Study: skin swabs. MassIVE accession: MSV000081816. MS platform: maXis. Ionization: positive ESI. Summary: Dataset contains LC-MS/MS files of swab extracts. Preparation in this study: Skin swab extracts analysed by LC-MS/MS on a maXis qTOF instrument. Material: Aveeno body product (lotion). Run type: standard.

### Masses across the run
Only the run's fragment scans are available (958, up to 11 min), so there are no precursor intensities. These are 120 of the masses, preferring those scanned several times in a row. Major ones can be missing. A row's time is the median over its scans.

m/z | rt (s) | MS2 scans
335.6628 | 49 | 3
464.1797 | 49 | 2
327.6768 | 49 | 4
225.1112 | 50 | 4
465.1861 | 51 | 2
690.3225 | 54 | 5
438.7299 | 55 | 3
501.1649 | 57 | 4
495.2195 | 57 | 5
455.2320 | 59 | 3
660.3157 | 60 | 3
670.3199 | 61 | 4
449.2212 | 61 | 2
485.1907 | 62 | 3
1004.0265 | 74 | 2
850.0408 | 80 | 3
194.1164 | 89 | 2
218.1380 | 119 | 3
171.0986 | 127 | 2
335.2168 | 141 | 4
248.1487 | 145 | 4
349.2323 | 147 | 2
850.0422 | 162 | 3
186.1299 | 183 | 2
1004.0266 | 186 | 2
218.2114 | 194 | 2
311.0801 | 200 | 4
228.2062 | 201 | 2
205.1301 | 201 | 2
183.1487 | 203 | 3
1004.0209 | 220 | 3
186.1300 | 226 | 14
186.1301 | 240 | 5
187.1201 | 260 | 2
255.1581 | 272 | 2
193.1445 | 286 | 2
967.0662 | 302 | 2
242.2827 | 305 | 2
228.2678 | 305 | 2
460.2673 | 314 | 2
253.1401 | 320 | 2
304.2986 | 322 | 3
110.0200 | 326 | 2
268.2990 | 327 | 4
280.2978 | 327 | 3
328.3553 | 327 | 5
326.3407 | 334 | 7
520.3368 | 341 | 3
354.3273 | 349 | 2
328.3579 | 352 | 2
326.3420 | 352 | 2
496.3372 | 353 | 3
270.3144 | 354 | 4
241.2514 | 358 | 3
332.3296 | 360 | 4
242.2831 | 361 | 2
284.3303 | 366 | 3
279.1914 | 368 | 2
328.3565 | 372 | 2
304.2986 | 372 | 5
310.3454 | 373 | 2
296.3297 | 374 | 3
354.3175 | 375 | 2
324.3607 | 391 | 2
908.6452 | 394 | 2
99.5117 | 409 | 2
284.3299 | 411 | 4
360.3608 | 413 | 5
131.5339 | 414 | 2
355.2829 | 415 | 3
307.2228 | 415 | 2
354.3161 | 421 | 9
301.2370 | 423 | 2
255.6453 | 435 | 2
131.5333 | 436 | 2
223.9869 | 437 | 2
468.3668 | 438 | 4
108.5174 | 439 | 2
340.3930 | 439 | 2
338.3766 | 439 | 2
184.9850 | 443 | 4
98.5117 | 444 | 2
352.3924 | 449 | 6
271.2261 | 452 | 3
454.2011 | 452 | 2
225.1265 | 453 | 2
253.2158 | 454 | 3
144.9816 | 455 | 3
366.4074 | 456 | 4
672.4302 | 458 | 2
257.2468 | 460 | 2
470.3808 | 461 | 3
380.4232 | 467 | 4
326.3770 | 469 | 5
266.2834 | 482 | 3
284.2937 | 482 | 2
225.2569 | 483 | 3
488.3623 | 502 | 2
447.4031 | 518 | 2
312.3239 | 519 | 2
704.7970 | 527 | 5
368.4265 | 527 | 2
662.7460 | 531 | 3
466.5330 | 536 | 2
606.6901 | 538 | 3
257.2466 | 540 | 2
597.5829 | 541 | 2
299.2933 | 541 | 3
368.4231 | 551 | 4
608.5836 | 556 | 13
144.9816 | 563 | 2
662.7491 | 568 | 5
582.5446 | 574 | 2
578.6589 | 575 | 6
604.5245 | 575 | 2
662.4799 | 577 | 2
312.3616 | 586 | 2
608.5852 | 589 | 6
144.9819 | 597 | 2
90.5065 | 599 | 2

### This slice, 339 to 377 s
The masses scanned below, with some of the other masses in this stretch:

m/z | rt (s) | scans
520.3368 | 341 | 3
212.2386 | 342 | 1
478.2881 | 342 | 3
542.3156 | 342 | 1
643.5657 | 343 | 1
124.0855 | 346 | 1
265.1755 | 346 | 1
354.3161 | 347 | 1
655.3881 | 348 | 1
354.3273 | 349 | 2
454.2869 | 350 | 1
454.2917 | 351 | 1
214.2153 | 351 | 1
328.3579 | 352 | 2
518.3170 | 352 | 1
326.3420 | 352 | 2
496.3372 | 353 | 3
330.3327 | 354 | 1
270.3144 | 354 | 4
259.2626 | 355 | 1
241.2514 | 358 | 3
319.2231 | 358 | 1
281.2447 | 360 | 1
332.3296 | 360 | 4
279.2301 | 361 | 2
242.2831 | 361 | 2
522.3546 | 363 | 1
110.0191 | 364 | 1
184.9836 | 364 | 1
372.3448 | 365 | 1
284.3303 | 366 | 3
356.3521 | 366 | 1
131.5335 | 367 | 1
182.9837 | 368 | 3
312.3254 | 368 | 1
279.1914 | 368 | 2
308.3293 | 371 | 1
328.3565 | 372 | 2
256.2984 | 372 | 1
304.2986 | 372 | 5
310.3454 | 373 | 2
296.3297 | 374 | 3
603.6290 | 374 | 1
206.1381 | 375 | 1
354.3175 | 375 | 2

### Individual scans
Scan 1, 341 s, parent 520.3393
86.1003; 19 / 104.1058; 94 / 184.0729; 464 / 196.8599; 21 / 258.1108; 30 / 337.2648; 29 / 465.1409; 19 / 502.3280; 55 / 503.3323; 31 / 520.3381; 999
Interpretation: Lipid: LPC 18:2 (C26H50NO7P, [M+H]+).
Peak assignments:
  m/z 520.3381 precursor
  m/z 502.3280 C26H49NO6P+ loss of H2O
  m/z 184.0729 C5H15NO4P+
  m/z 104.1058 C5H14NO+

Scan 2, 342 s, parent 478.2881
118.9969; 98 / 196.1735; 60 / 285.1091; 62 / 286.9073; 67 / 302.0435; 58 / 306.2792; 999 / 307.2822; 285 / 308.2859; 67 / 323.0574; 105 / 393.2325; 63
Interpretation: Ion C23H45NO7P+, likely [M+H]+ of C23H44NO7P; structure open. This scan alone may not settle the call.
Structure candidates for C23H44NO7P [M+H]+, most likely first:
  0.33 GP-NAE 18:2, CCCCCC=CCC=CCCCCCCCC(=O)NCCOP(=O)(O)OCC(O)CO
  0.03 CCCCCC=CCC=CCCCCCCCC(=O)C(CN)OP(=O)(O)OCC(O)CO
  0.64 something else
Peak assignments:
  m/z 306.2792 C20H36NO+
  m/z 285.1091 C10H22O7P+

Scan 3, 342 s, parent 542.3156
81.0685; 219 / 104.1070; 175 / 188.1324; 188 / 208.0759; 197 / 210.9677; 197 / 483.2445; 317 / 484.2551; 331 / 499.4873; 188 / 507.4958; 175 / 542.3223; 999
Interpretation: Elutes with scan 1, and the two masses fit one molecule, C26H50NO7P, as [M+H]+ there and [M+Na]+ here. The ion is then C26H50NNaO7P+.
Peak assignments:
  m/z 542.3223 precursor
  m/z 483.2445 C23H41NaO7P+ loss of C3H9N
  m/z 208.0759 C14H10NO+
  m/z 104.1070 C5H14NO+

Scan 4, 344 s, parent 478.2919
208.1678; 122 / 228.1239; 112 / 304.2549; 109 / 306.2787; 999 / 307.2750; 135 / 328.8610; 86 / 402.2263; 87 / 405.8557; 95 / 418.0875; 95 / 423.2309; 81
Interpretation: Ion C23H45NO7P+, likely [M+H]+ of C23H44NO7P; structure open.
Structure candidates for C23H44NO7P [M+H]+, most likely first:
  0.46 GP-NAE 18:2, CCCCCC=CCC=CCCCCCCCC(=O)NCCOP(=O)(O)OCC(O)CO
  0.04 CCCCCC=CCC=CCCCCCCCC(=O)C(CN)OP(=O)(O)OCC(O)CO
  0.50 something else
Peak assignments:
  m/z 306.2787 C20H36NO+
  m/z 228.1239 C11H18NO4+
  m/z 208.1678 C13H22NO+

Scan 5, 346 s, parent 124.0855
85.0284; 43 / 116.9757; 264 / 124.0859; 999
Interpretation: Tentative composition C6H10N3+. This scan alone may not settle the call.

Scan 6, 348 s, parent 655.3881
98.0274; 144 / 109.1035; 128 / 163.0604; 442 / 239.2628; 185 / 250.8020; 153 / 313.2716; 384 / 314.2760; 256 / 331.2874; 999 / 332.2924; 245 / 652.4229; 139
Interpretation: Tentative composition C31H59O14+.
Peak assignments:
  m/z 331.2874 C19H39O4+
  m/z 313.2716 C19H37O3+
  m/z 163.0604 C6H11O5+

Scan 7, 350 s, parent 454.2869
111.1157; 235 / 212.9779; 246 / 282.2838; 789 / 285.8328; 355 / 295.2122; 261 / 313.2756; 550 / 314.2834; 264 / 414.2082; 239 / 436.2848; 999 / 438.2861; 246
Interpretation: Ion formula C21H45NO7P+; adduct and structure open. This scan alone may not settle the call.

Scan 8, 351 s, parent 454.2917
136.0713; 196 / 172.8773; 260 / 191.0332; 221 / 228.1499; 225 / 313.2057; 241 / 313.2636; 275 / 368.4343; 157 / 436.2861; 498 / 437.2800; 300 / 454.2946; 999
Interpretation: Ion formula C21H45NO7P+; adduct and structure open. This scan alone may not settle the call.

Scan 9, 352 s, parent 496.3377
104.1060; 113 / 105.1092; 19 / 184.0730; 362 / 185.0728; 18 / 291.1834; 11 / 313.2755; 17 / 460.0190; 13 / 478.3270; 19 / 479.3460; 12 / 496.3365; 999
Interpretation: [M+H]+ of LPC 16:0, C24H50NO7P (rule-based lipid annotation).
Peak assignments:
  m/z 496.3365 precursor
  m/z 478.3270 C24H49NO6P+ loss of H2O
  m/z 313.2755 C19H37O3+
  m/z 184.0730 C5H15NO4P+
  m/z 104.1060 C5H14NO+

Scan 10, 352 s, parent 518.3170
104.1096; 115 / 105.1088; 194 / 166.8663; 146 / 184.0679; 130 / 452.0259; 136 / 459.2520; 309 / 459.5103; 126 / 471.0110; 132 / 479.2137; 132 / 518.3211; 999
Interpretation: Comes out with scan 9, and together they fit one molecule, C24H50NO7P, as [M+H]+ there and [M+Na]+ here. That would make the ion C24H50NNaO7P+.

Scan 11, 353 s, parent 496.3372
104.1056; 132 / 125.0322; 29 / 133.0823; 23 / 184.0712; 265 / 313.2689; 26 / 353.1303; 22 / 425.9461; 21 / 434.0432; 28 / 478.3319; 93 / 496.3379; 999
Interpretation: Lipid: LPC 16:0 (C24H50NO7P, [M+H]+). Branching and the place of the chain on the backbone are not determined.
Peak assignments:
  m/z 496.3379 precursor
  m/z 478.3319 C24H49NO6P+ loss of H2O
  m/z 184.0712 C5H15NO4P+
  m/z 104.1056 C5H14NO+

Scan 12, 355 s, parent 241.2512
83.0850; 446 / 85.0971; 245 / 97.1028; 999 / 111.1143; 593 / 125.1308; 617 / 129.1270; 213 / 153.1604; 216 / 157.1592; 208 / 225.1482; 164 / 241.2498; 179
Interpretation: Tentative composition C16H33O+.
Peak assignments:
  m/z 241.2498 precursor
  m/z 157.1592 C10H21O+ loss of C6H12
  m/z 129.1270 C8H17O+
  m/z 125.1308 C9H17+
  m/z 97.1028 C7H13+
  m/z 83.0850 C6H11+

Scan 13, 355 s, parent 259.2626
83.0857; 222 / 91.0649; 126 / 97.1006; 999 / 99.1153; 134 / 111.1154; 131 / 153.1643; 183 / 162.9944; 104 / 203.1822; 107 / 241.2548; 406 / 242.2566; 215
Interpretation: Ion C16H35O2+, likely [M+H]+ of C16H34O2; structure open.
Structure candidates for C16H34O2 [M+H]+, most likely first:
  0.07 hexadecane-5,10-diol, CCCCCCC(O)CCCCC(O)CCCC
  0.04 hexadecane-1,9-diol, CCCCCCCC(O)CCCCCCCCO (in silico)
  0.03 hexadecane-1,6-diol, CCCCCCCCCCC(O)CCCCCO (in silico)
  0.03 hexadecane-1,2-diol, CCCCCCCCCCCCCCC(O)CO
  0.83 something else
Peak assignments:
  m/z 241.2548 C16H33O+ loss of H2O
  m/z 111.1154 C8H15+
  m/z 99.1153 C7H15+
  m/z 97.1006 C7H13+
  m/z 83.0857 C6H11+

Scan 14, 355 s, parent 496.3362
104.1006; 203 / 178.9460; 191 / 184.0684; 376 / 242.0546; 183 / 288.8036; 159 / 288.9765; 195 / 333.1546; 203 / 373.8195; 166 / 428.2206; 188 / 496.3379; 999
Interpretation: Ion formula C24H51NO7P+; adduct and structure open. This scan alone may not settle the call. Some main peaks are unassigned, so the spectrum may be mixed.

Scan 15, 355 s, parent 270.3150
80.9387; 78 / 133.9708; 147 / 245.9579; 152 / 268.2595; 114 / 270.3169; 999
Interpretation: Tentative composition C18H40N+.

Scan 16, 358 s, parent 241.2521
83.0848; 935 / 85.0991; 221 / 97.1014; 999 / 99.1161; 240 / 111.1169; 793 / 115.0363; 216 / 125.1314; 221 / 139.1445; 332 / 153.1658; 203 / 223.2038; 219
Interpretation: Elutes with scan 13, and together they fit one molecule, C16H34O2, as [M+H]+ there and [M+H-H2O]+ here. The ion is then C16H33O+.
Peak assignments:
  m/z 125.1314 C9H17+
  m/z 111.1169 C8H15+
  m/z 99.1161 C7H15+
  m/z 97.1014 C7H13+
  m/z 83.0848 C6H11+

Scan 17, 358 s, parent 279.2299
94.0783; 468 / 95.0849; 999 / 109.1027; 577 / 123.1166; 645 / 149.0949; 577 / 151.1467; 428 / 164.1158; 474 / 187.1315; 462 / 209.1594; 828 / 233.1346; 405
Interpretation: Ion formula C18H31O2+; adduct and structure open. This scan alone may not settle the call.

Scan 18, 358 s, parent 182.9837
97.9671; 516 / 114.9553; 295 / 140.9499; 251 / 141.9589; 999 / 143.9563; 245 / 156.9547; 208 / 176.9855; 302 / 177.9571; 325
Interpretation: Reads as inorganic or metal-containing ion. This scan alone may not settle the call.

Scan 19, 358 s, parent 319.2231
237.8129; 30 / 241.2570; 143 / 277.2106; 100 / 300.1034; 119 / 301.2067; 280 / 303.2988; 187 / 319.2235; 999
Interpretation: Tentative composition C20H31O3+. This scan alone may not settle the call.

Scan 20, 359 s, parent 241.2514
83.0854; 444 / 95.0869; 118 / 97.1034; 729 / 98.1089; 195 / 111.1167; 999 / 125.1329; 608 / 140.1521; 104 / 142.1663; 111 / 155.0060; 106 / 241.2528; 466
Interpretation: Appears at about the same time as scan 13, and the two masses fit one molecule, C16H34O2, as [M+H]+ there and [M+H-H2O]+ here. So this ion is probably C16H33O+.
Peak assignments:
  m/z 241.2528 precursor
  m/z 125.1329 C9H17+
  m/z 111.1167 C8H15+
  m/z 95.0869 C7H11+
  m/z 83.0854 C6H11+

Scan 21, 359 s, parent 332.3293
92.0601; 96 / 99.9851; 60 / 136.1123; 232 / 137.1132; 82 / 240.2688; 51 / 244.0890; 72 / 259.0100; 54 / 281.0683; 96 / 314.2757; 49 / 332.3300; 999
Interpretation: Ion formula C23H42N+; adduct and structure open. This scan alone may not settle the call.

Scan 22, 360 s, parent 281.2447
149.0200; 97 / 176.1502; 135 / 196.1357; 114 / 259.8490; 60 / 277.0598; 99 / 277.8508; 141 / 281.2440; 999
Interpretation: Elutes with scan 13, and the two masses fit one molecule, C16H34O2, as [M+H]+ there and [M+Na]+ here. Going by this scan only: Tentative composition C18H33O2+. This scan alone may not settle the call.

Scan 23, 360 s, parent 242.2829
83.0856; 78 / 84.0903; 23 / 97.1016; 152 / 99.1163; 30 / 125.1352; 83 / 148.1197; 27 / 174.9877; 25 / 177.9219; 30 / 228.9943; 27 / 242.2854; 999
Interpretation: Tentative composition C16H36N+.

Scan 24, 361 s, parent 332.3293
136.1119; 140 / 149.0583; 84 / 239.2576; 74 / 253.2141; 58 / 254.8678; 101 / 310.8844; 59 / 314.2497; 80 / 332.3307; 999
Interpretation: Ion formula C23H42N+; adduct and structure open. This scan alone may not settle the call.

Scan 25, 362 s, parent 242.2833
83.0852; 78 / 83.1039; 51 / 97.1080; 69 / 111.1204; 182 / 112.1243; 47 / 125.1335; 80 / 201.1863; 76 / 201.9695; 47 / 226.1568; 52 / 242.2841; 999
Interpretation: Tentative composition C16H36N+.

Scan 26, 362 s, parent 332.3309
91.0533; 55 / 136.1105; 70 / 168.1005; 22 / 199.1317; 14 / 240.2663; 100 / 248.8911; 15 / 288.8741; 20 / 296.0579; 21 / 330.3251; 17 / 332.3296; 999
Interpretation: [M]+ of C23H42N: Benzyl-dimethyl-tetradecylammonium, CCCCCCCCCCCCCC[N+](C)(C)Cc1ccccc1, or an isomer much like it. Class: Benzene and substituted derivatives.
Peak assignments:
  m/z 332.3296 precursor
  m/z 240.2663 C16H34N+ loss of C7H8
  m/z 136.1105 C9H14N+
  m/z 91.0533 C7H7+

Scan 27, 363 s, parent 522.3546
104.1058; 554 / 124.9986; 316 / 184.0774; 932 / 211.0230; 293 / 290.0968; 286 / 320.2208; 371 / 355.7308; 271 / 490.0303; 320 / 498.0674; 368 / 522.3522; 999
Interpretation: Tentative composition C26H53NO7P+.

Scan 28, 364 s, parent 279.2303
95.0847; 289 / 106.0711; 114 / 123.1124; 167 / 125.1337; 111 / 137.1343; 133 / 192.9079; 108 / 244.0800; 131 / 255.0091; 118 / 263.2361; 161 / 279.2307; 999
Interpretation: Ion formula C18H31O2+; adduct and structure open. This scan alone may not settle the call.

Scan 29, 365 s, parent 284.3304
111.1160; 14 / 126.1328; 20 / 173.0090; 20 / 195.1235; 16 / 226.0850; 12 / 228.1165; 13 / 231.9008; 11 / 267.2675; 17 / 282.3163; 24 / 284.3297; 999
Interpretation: Tentative composition C19H42N+.

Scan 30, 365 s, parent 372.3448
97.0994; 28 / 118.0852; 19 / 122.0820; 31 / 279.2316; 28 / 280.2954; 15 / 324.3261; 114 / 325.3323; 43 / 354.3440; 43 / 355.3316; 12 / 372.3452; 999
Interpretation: Ion C22H46NO3+, likely [M+H]+ of C22H45NO3; structure open. This scan alone may not settle the call.
Structure candidates for C22H45NO3 [M+H]+, most likely first:
  0.46 N,N-bis(2-hydroxyethyl)octadec-9-en-1-amine oxide, CCCCCCCCC=CCCCCCCCC[N+]([O-])(CCO)CCO
  0.54 something else
Peak assignments:
  m/z 372.3452 precursor
  m/z 324.3261 C21H42NO+ loss of CH4O2
  m/z 122.0820 C4H12NO3+
  m/z 118.0852 C5H12NO2+
  m/z 97.0994 C7H13+

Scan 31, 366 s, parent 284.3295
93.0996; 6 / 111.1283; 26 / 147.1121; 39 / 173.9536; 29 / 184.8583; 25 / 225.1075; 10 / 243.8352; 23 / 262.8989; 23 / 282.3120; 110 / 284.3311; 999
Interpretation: Tentative composition C19H42N+. This scan alone may not settle the call.

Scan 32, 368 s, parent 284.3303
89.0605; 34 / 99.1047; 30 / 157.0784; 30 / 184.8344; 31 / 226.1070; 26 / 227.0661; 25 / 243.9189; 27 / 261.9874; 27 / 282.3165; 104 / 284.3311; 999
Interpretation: Tentative composition C19H42N+.

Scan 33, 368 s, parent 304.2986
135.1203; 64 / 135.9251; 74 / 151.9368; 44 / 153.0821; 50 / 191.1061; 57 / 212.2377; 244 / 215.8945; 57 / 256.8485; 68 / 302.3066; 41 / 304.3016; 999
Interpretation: [M]+ of C21H38N; a weak lead is Benzododecinium, CCCCCCCCCCCC[N+](C)(C)Cc1ccccc1 or something close to it.

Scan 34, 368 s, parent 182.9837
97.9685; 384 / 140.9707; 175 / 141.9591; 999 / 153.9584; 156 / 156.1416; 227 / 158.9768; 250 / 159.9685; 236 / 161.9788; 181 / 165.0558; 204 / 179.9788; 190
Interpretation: Reads as inorganic or metal-containing ion. This scan alone may not settle the call.

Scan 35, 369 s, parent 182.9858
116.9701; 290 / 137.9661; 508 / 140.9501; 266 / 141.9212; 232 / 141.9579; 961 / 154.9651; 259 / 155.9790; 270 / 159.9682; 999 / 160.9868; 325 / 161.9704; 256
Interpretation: Reads as inorganic or metal-containing ion. This scan alone may not settle the call.

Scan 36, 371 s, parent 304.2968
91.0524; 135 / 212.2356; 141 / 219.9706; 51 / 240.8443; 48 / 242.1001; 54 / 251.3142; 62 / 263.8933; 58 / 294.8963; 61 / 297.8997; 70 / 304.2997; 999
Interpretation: [M]+ of C21H38N; a weak lead is Benzododecinium, CCCCCCCCCCCC[N+](C)(C)Cc1ccccc1 or something close to it.

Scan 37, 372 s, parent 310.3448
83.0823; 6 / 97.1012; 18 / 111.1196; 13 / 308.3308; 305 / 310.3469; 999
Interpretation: Ion formula C21H44N+; adduct and structure open.

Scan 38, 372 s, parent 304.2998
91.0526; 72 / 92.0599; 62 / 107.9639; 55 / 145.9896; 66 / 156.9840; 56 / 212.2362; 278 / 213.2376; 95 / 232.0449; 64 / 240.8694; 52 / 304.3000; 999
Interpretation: Ion formula C21H38N+; adduct and structure open. This scan alone may not settle the call.

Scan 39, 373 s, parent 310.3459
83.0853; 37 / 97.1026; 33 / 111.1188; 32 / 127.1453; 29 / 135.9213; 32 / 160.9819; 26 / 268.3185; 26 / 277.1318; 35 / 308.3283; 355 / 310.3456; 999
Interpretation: Tentative composition C21H44N+. This scan alone may not settle the call.

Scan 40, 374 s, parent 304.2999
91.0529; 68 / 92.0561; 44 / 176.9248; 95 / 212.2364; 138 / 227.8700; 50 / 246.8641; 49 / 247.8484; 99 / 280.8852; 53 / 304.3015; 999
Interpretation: Ion formula C21H38N+; adduct and structure open.

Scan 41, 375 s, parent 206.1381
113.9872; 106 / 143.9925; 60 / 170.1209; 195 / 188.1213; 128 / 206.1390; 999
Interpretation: Tentative composition C9H20NO4+.

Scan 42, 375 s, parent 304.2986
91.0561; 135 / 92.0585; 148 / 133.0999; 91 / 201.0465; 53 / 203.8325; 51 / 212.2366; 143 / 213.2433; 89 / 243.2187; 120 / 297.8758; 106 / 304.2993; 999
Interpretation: Ion formula C21H38N+; adduct and structure open.

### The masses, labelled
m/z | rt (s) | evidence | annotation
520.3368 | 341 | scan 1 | LPC 18:2, C26H50NO7P [M+H]+
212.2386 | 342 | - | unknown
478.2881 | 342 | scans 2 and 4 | probably C23H44NO7P [M+H]+
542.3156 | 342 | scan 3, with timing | probably [M+Na]+ of the molecule that gives 520.3368 (LPC 18:2)
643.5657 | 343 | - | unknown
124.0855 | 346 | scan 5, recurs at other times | tentatively C6H10N3+ (perhaps background, or a peak's tail)
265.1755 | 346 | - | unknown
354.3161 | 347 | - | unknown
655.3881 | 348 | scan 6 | tentatively C31H59O14+
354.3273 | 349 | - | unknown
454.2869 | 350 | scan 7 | probably C21H45NO7P+
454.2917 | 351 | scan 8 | probably C21H45NO7P+
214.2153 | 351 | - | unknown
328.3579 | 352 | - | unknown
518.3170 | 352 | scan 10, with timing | probably [M+Na]+ of the molecule that gives 496.3372 (LPC 16:0)
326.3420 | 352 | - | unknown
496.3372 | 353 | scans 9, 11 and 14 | LPC 16:0, C24H50NO7P [M+H]+
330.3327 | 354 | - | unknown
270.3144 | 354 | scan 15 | tentatively C18H40N+
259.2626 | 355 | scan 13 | probably C16H34O2 [M+H]+
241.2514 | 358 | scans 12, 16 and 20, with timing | probably [M+H-H2O]+ of the molecule that gives 259.2626 (C16H34O2)
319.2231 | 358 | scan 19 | tentatively C20H31O3+
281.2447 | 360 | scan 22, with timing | tentatively C18H33O2+, though it may just be [M+Na]+ of the molecule that gives 259.2626 (C16H34O2)
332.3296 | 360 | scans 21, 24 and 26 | Benzyl-dimethyl-tetradecylammonium or an isomer, C23H42N [M]+, usually a lab contaminant
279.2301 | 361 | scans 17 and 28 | probably C18H31O2+
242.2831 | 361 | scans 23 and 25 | tentatively C16H36N+
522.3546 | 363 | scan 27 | tentatively C26H53NO7P+
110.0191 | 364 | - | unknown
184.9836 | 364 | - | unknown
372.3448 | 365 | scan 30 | probably C22H45NO3 [M+H]+
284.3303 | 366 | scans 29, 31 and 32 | tentatively C19H42N+
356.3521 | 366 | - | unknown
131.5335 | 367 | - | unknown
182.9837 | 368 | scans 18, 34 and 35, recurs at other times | probably an inorganic or metal-containing ion (perhaps background, or a peak's tail)
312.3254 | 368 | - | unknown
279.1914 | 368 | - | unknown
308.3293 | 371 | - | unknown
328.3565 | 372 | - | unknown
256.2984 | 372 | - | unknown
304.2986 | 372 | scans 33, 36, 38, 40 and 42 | tentatively Benzododecinium or an isomer, C21H38N [M]+, usually a lab contaminant
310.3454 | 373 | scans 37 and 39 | probably C21H44N+
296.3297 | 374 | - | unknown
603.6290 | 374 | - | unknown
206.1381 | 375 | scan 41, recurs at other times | tentatively C9H20NO4+ (perhaps background, or a peak's tail)
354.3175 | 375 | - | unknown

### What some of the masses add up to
- At 341 s, 2 masses probably come from one molecule, LPC 18:2 (C26H50NO7P): 520.3368 [M+H]+ and 542.3156 [M+Na]+.
- At 353 s, 2 masses probably come from one molecule, LPC 16:0 (C24H50NO7P): 496.3372 [M+H]+ and 518.3170 [M+Na]+.
- At 355 s, 2 masses probably come from one molecule, C16H34O2: 259.2626 [M+H]+ and 241.2514 [M+H-H2O]+.